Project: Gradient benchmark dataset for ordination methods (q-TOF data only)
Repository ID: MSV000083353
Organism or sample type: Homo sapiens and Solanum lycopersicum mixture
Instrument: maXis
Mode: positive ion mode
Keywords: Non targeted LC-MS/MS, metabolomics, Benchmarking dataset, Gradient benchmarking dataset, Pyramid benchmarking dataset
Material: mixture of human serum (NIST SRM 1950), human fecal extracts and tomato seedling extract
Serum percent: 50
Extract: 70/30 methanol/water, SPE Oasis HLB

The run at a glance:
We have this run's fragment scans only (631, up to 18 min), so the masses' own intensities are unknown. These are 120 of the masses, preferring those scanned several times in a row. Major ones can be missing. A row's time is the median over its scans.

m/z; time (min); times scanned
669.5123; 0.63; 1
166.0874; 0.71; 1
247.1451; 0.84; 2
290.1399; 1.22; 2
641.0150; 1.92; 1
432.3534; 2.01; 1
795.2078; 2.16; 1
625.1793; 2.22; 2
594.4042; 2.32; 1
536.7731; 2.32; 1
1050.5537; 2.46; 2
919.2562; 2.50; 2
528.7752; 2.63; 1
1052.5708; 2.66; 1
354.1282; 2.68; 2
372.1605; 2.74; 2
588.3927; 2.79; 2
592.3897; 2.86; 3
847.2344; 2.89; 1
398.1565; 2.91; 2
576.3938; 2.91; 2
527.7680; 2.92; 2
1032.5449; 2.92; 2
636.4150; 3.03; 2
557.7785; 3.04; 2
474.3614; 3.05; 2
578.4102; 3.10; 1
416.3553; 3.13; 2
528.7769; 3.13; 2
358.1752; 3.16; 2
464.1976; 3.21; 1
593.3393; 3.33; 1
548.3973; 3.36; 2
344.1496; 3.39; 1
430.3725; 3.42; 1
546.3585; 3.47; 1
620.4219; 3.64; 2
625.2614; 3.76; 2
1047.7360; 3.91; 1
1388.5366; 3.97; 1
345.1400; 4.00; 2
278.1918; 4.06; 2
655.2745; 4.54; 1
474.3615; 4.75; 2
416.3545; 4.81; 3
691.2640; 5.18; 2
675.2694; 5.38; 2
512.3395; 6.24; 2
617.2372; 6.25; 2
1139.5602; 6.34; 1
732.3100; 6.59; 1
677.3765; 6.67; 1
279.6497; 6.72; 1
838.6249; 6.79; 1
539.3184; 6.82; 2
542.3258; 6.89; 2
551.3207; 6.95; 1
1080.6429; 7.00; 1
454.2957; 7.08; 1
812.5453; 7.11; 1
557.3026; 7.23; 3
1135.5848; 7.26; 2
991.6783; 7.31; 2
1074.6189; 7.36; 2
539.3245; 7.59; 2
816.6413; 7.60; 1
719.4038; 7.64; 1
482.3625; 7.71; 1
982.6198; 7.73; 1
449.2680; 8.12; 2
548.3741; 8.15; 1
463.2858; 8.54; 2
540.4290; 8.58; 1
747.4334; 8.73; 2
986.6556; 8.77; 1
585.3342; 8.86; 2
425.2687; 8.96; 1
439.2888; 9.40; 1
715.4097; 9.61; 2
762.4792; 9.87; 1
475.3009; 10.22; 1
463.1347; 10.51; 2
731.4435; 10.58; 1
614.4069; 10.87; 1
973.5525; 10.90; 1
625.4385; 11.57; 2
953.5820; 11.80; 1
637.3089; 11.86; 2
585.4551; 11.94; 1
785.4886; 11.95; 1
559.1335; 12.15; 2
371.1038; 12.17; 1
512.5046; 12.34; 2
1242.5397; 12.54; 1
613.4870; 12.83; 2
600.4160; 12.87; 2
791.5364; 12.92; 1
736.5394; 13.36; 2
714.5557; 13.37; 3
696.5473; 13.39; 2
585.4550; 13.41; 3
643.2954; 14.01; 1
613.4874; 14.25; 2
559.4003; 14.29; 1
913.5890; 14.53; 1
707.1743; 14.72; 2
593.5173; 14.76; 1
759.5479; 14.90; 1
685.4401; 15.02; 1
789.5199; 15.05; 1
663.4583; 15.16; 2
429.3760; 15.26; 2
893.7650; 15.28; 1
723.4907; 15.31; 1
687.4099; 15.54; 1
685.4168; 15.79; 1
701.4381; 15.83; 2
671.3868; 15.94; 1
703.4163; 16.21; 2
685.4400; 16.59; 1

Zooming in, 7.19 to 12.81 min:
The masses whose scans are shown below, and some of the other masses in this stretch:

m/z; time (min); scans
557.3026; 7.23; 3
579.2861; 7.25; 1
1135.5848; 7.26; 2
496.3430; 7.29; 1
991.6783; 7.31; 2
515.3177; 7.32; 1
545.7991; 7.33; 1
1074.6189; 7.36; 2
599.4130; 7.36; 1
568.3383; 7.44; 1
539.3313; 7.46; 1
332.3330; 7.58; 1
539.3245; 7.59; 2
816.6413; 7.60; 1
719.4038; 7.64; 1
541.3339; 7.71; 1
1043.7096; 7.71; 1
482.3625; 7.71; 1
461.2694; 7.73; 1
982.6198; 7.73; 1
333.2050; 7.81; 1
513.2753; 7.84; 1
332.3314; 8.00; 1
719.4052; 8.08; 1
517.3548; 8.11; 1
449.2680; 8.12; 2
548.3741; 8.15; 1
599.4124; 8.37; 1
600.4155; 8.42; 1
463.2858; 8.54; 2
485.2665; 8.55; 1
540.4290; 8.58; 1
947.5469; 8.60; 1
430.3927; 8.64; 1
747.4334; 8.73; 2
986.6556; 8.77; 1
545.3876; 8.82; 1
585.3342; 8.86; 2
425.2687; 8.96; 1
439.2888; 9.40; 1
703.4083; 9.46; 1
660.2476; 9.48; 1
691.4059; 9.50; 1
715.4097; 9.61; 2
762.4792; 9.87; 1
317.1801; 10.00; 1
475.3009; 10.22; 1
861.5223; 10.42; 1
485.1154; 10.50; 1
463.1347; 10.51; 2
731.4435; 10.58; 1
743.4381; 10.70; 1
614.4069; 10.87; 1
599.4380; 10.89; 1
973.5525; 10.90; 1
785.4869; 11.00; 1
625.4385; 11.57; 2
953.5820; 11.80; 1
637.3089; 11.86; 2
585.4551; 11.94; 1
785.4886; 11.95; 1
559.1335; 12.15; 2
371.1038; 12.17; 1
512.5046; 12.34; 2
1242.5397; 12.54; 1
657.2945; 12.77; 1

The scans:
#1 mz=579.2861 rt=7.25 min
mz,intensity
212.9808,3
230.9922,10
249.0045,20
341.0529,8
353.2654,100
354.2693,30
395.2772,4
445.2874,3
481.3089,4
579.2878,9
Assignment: A weak lead: SQMG 16:0, C25H48O11S, [M+Na]+.
Peaks: 249.0045 C6H10NaO7S+; 341.0529 C11H17O10S+; 353.2654 C19H38NaO4+

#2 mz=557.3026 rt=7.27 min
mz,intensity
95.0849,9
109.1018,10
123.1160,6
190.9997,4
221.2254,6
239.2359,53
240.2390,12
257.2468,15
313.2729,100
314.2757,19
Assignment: Elutes with scan 1, and together they fit one molecule, C25H48O11S, as [M+Na]+ there and [M+H]+ here. A weak lead: SQMG 16:0, C25H48O11S, [M+H]+.
Peaks: 95.0849 C7H11+; 109.1018 C8H13+; 123.1160 C9H15+; 221.2254 C16H29+; 239.2359 C16H31O+; 257.2468 C16H33O2+; 313.2729 C19H37O3+

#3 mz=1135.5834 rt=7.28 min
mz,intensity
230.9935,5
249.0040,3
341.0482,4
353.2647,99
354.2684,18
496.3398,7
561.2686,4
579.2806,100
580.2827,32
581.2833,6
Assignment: Comes out with scan 1, and the two masses fit one molecule, C25H48O11S, as [M+Na]+ there and [2M+Na]+ here. So this ion is probably C50H96NaO22S2+.

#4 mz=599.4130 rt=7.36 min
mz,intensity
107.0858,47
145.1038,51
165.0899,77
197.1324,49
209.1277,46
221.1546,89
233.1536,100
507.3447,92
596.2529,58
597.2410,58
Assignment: Composition C40H55O4+; not identified further.

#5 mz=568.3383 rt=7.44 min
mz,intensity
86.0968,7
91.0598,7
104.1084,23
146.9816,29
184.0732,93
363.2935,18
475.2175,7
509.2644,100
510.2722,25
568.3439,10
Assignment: Best ion formula, uncertain: C28H52NNaO7P+.
Peaks: 86.0968 C5H12N+; 146.9816 C2H5NaO4P+; 363.2935 C26H37N+•; 509.2644 C25H43NaO7P+ (C3H9N lost); 510.2722 C25H44NaO7P+•

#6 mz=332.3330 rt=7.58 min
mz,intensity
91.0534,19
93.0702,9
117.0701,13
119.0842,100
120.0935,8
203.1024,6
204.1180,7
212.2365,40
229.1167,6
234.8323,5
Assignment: Composition C23H42N+; not identified further.

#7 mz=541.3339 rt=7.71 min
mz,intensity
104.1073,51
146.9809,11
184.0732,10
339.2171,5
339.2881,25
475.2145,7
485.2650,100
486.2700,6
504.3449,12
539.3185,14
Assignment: Precursor loses C4H8 to 485.2650. Low-mass fragments fit 104.1073 C5H14NO+.

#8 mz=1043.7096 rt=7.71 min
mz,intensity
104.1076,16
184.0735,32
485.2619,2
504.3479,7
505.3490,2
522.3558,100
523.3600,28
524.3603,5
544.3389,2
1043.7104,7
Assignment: Composition C52H105N2O14P2+; not identified further. Some main peaks are unassigned, so the spectrum may be mixed.

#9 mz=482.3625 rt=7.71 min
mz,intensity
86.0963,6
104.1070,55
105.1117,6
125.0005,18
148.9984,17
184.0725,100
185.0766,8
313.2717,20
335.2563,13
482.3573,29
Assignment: A weak lead: LPC O-16:0, C24H52NO6P, [M+H]+.
Peaks: 86.0963 C5H12N+; 104.1070 C5H14NO+; 125.0005 C2H6O4P+; 184.0725 C5H15NO4P+; 313.2717 C19H37O3+; 335.2563 C21H35O3+; 482.3573 precursor

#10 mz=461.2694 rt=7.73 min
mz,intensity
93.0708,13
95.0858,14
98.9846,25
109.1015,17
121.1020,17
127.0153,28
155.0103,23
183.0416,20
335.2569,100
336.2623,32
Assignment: [M+H]+ of C23H41O7P; a weak lead is CCC=CCC=CCC=CCCCCCCCC(=O)OCC(O)COP(=O)(O)OCC or something close to it.
Peaks: 95.0858 C7H11+; 98.9846 H4O4P+; 109.1015 C8H13+; 127.0153 C2H8O4P+; 155.0103 C3H8O5P+; 183.0416 C5H12O5P+; 335.2569 C21H35O3+ (C2H7O4P lost)
Ranked candidates for C23H41O7P [M+H]+: CCC=CCC=CCC=CCCCCCCCC(=O)OCC(O)COP(=O)(O)OCC (30%); CCC=CCC=CCC=CCCCCCCCC(=O)OC(CO)COP(=O)(O)OCC (in silico) (4%); none of these (66%)

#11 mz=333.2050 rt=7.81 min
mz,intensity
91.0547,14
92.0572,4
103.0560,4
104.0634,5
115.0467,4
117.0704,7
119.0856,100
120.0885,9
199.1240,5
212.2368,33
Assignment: Likely formula C18H30O4 ([M+Na]+, ion C18H30NaO4+).
Peaks: 91.0547 C7H7+; 117.0704 C9H9+; 119.0856 C9H11+

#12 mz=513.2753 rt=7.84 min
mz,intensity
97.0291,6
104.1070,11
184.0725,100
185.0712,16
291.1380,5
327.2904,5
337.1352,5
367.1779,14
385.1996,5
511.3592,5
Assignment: Low-mass fragments fit 104.1070 C5H14NO+, 97.0291 C5H5O2+.

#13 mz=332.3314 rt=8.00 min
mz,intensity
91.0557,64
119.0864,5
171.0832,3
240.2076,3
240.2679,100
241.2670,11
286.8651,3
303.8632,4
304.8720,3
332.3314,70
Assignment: [M]+ of C23H42N; a weak lead is dodecyl-[(4-ethylphenyl)methyl]-dimethylazanium, CCCCCCCCCCCC[N+](C)(C)Cc1ccc(CC)cc1 or something close to it. This scan alone may not settle the call.
Peaks: 240.2679 C16H34N+ (C7H8 lost); 332.3314 precursor

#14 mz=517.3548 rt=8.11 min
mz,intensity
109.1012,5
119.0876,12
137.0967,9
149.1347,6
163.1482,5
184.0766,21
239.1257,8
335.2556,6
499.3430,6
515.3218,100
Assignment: Best ion formula, uncertain: C31H49O6+. This scan alone may not settle the call. Some main peaks are unassigned, so the spectrum may be mixed.

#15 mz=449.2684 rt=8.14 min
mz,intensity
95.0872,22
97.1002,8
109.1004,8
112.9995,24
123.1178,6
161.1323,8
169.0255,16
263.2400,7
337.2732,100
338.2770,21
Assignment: [M+H]+ of C22H41O7P; a weak lead is CCCCCC=CCC=CCCCCCCCC(=O)OCC(O)COP(=O)(O)OC or something close to it.
Peaks: 97.1002 C7H13+; 109.1004 C8H13+; 112.9995 CH6O4P+; 161.1323 C12H17+; 169.0255 C4H10O5P+; 337.2732 C21H37O3+ (CH5O4P lost)
Ranked candidates for C22H41O7P [M+H]+: CCCCCC=CCC=CCCCCCCCC(=O)OCC(O)COP(=O)(O)OC (29%); CCCCCC=CCC=CCCCCCCCC(=O)OC(CO)COP(=O)(O)OC (in silico) (5%); none of these (66%)

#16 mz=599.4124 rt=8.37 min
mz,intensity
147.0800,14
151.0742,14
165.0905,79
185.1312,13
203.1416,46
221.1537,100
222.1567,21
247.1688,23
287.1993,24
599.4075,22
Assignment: Best ion formula, uncertain: C40H55O4+.
Peaks: 147.0800 C10H11O+; 151.0742 C9H11O2+; 165.0905 C10H13O2+; 185.1312 C14H17+; 203.1416 C14H19O+; 221.1537 C14H21O2+; 247.1688 C16H23O2+; 287.1993 C19H27O2+; 599.4075 precursor

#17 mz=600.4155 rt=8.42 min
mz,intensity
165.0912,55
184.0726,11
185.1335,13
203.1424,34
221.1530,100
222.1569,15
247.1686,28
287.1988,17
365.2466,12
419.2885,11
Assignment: Best ion formula, uncertain: C40H55O4+. What was isolated is the M+1 isotope of that ion.

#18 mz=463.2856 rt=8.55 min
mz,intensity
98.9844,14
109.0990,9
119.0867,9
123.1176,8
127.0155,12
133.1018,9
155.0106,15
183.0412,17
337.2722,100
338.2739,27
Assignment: [M+H]+ of C23H43O7P; a weak lead is CCCCCC=CCC=CCCCCCCCC(=O)OCC(O)COP(=O)(O)OCC or something close to it.
Peaks: 98.9844 H4O4P+; 123.1176 C9H15+; 127.0155 C2H8O4P+; 133.1018 C10H13+; 155.0106 C3H8O5P+; 183.0412 C5H12O5P+; 337.2722 C21H37O3+ (C2H7O4P lost)
Ranked candidates for C23H43O7P [M+H]+: CCCCCC=CCC=CCCCCCCCC(=O)OCC(O)COP(=O)(O)OCC (26%); CCCCCC=CCC=CCCCCCCCC(=O)OC(CO)COP(=O)(O)OCC (in silico) (5%); none of these (69%)

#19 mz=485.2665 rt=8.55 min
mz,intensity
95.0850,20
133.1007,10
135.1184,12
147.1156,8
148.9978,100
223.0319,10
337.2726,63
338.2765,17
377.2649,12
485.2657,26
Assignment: Elutes with scan 18, and together they fit one molecule, C23H43O7P, as [M+H]+ there and [M+Na]+ here. [M+Na]+ of C23H43O7P; a weak lead is CCCCCC=CCC=CCCCCCCCC(=O)OCC(O)COP(=O)(O)OCC or something close to it.
Peaks: 95.0850 C7H11+; 133.1007 C10H13+; 147.1156 C11H15+; 148.9978 C2H7NaO4P+; 377.2649 C21H38NaO4+ (C2H5O3P lost); 485.2657 precursor
Ranked candidates for C23H43O7P [M+Na]+: CCCCCC=CCC=CCCCCCCCC(=O)OCC(O)COP(=O)(O)OCC (19%); CCCCCC=CCC=CCCCCCCCC(=O)OCC(O)COP(=O)(OC)OC (in silico) (7%); none of these (74%)

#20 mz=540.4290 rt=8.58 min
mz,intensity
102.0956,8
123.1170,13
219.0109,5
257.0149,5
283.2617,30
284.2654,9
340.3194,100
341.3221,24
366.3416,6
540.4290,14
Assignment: Likely formula C31H57NO6 ([M+H]+, ion C31H58NO6+). Likely class: Fatty Acyls.
Peaks: 123.1170 C9H15+; 283.2617 C18H35O2+; 340.3194 C21H42NO2+; 540.4290 precursor
Ranked candidates for C31H57NO6 [M+H]+: CCCCCCCCCCCCCCCC(=O)OCCN1C(C)(C)CC(OC(=O)CCC(=O)O)CC1(C)C (in silico) (23%); none of these (77%)

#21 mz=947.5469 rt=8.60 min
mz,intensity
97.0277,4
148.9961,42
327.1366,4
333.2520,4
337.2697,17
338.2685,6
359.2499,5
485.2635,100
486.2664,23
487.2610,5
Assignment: Elutes with scan 18, and together they fit one molecule, C23H43O7P, as [M+H]+ there and [2M+Na]+ here. That would make the ion C46H86NaO14P2+.
Peaks: 337.2697 C19H38NaO3+
Ranked candidates for C23H43O7P [2M+Na]+: CCCCCC=CCC=CCCCCCCCC(=O)OCC(O)COP(=O)(OC)OC (in silico) (13%); CCCCCC=CCC=CCCCCCCCC(=O)OCC(O)COP(=O)(O)OCC (11%); none of these (76%)

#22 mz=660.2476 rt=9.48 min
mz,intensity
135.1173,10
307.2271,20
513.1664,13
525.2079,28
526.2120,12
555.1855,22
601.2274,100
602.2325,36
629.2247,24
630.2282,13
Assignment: Low-mass fragments fit 135.1173 C10H15+.

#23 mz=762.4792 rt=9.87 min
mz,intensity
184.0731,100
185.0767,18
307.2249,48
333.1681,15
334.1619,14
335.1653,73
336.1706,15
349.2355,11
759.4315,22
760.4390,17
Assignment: No annotation.

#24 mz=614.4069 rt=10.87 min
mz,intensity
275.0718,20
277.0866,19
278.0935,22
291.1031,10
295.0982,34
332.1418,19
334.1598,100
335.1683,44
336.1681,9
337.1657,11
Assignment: Tentative formulas, best first: C29H61NO10P+ 0.20.

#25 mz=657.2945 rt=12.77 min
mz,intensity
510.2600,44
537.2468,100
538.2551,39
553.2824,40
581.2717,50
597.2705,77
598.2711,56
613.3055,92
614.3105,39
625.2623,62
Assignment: Precursor loses CH4O to 625.2623, C2H4O2 to 597.2705.

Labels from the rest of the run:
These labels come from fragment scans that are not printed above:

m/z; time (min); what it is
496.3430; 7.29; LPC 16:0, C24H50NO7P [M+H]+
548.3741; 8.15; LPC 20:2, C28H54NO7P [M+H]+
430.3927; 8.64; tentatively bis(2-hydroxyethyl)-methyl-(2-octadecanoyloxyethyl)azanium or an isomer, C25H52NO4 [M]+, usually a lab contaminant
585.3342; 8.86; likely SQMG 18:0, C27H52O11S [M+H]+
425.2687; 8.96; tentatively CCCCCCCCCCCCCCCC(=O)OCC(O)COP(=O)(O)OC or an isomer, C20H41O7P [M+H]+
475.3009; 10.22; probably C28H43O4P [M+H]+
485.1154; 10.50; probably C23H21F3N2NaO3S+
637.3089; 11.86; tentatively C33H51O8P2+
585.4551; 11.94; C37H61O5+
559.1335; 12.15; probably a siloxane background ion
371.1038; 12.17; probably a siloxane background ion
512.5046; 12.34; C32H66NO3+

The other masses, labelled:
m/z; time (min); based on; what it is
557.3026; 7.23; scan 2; tentatively SQMG 16:0, C25H48O11S [M+H]+
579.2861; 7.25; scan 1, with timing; probably [M+Na]+ of the molecule that gives 557.3026 (tentatively SQMG 16:0)
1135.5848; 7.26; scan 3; tentatively C50H96NaO22S2+ (the spectrum may be mixed)
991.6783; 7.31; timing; probably [2M+H]+ of the molecule that gives 496.3430 (LPC 16:0)
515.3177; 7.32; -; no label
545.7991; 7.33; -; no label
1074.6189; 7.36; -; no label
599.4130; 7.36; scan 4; probably C40H55O4+
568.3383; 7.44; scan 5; tentatively C28H52NNaO7P+
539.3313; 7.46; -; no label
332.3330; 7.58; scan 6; probably C23H42N+
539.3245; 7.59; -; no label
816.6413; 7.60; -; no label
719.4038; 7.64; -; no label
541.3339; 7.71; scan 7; no label
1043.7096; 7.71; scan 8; probably C52H105N2O14P2+ (the spectrum may be mixed)
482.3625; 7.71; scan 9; tentatively LPC O-16:0, C24H52NO6P [M+H]+
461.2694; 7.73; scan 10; tentatively CCC=CCC=CCC=CCCCCCCCC(=O)OCC(O)COP(=O)(O)OCC or an isomer, C23H41O7P [M+H]+
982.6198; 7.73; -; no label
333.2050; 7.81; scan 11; probably C18H30O4 [M+Na]+
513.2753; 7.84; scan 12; no label
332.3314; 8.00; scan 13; tentatively dodecyl-[(4-ethylphenyl)methyl]-dimethylazanium or an isomer, C23H42N [M]+, usually a lab contaminant
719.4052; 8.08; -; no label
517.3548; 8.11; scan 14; tentatively C31H49O6+ (the spectrum may be mixed)
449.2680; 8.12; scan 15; tentatively CCCCCC=CCC=CCCCCCCCC(=O)OCC(O)COP(=O)(O)OC or an isomer, C22H41O7P [M+H]+
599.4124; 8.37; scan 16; tentatively C40H55O4+
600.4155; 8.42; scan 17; perhaps an isotope peak of C40H55O4+
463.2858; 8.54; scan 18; tentatively CCCCCC=CCC=CCCCCCCCC(=O)OCC(O)COP(=O)(O)OCC or an isomer, C23H43O7P [M+H]+
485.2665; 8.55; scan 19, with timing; probably [M+Na]+ of the molecule that gives 463.2858 (tentatively CCCCCC=CCC=CCCCCCCCC(=O)OCC(O)COP(=O)(O)OCC or an isomer)
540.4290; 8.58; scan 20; probably C31H57NO6 [M+H]+
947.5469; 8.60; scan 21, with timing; probably [2M+Na]+ of the molecule that gives 463.2858 (tentatively CCCCCC=CCC=CCCCCCCCC(=O)OCC(O)COP(=O)(O)OCC or an isomer)
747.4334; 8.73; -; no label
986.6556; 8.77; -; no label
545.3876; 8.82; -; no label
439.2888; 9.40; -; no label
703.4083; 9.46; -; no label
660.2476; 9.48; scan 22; no label
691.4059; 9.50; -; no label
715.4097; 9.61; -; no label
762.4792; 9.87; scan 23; no label
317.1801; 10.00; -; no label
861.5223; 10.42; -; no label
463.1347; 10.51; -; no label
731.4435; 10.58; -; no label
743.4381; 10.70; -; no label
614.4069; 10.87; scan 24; no label
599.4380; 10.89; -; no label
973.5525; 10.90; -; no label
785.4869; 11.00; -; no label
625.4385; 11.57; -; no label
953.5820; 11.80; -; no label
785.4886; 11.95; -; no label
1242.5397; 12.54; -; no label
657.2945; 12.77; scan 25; no label

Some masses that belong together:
- At 7.23 min, 2 masses probably come from one molecule, tentatively SQMG 16:0 (C25H48O11S): 557.3026 [M+H]+ and 579.2861 [M+Na]+.
- At 7.29 min, 2 masses probably come from one molecule, LPC 16:0 (C24H50NO7P): 496.3430 [M+H]+ and 991.6783 [2M+H]+.
- At 8.54 min, 3 masses probably come from one molecule, tentatively CCCCCC=CCC=CCCCCCCCC(=O)OCC(O)COP(=O)(O)OCC or an isomer (C23H43O7P): 463.2858 [M+H]+, 485.2665 [M+Na]+ and 947.5469 [2M+Na]+.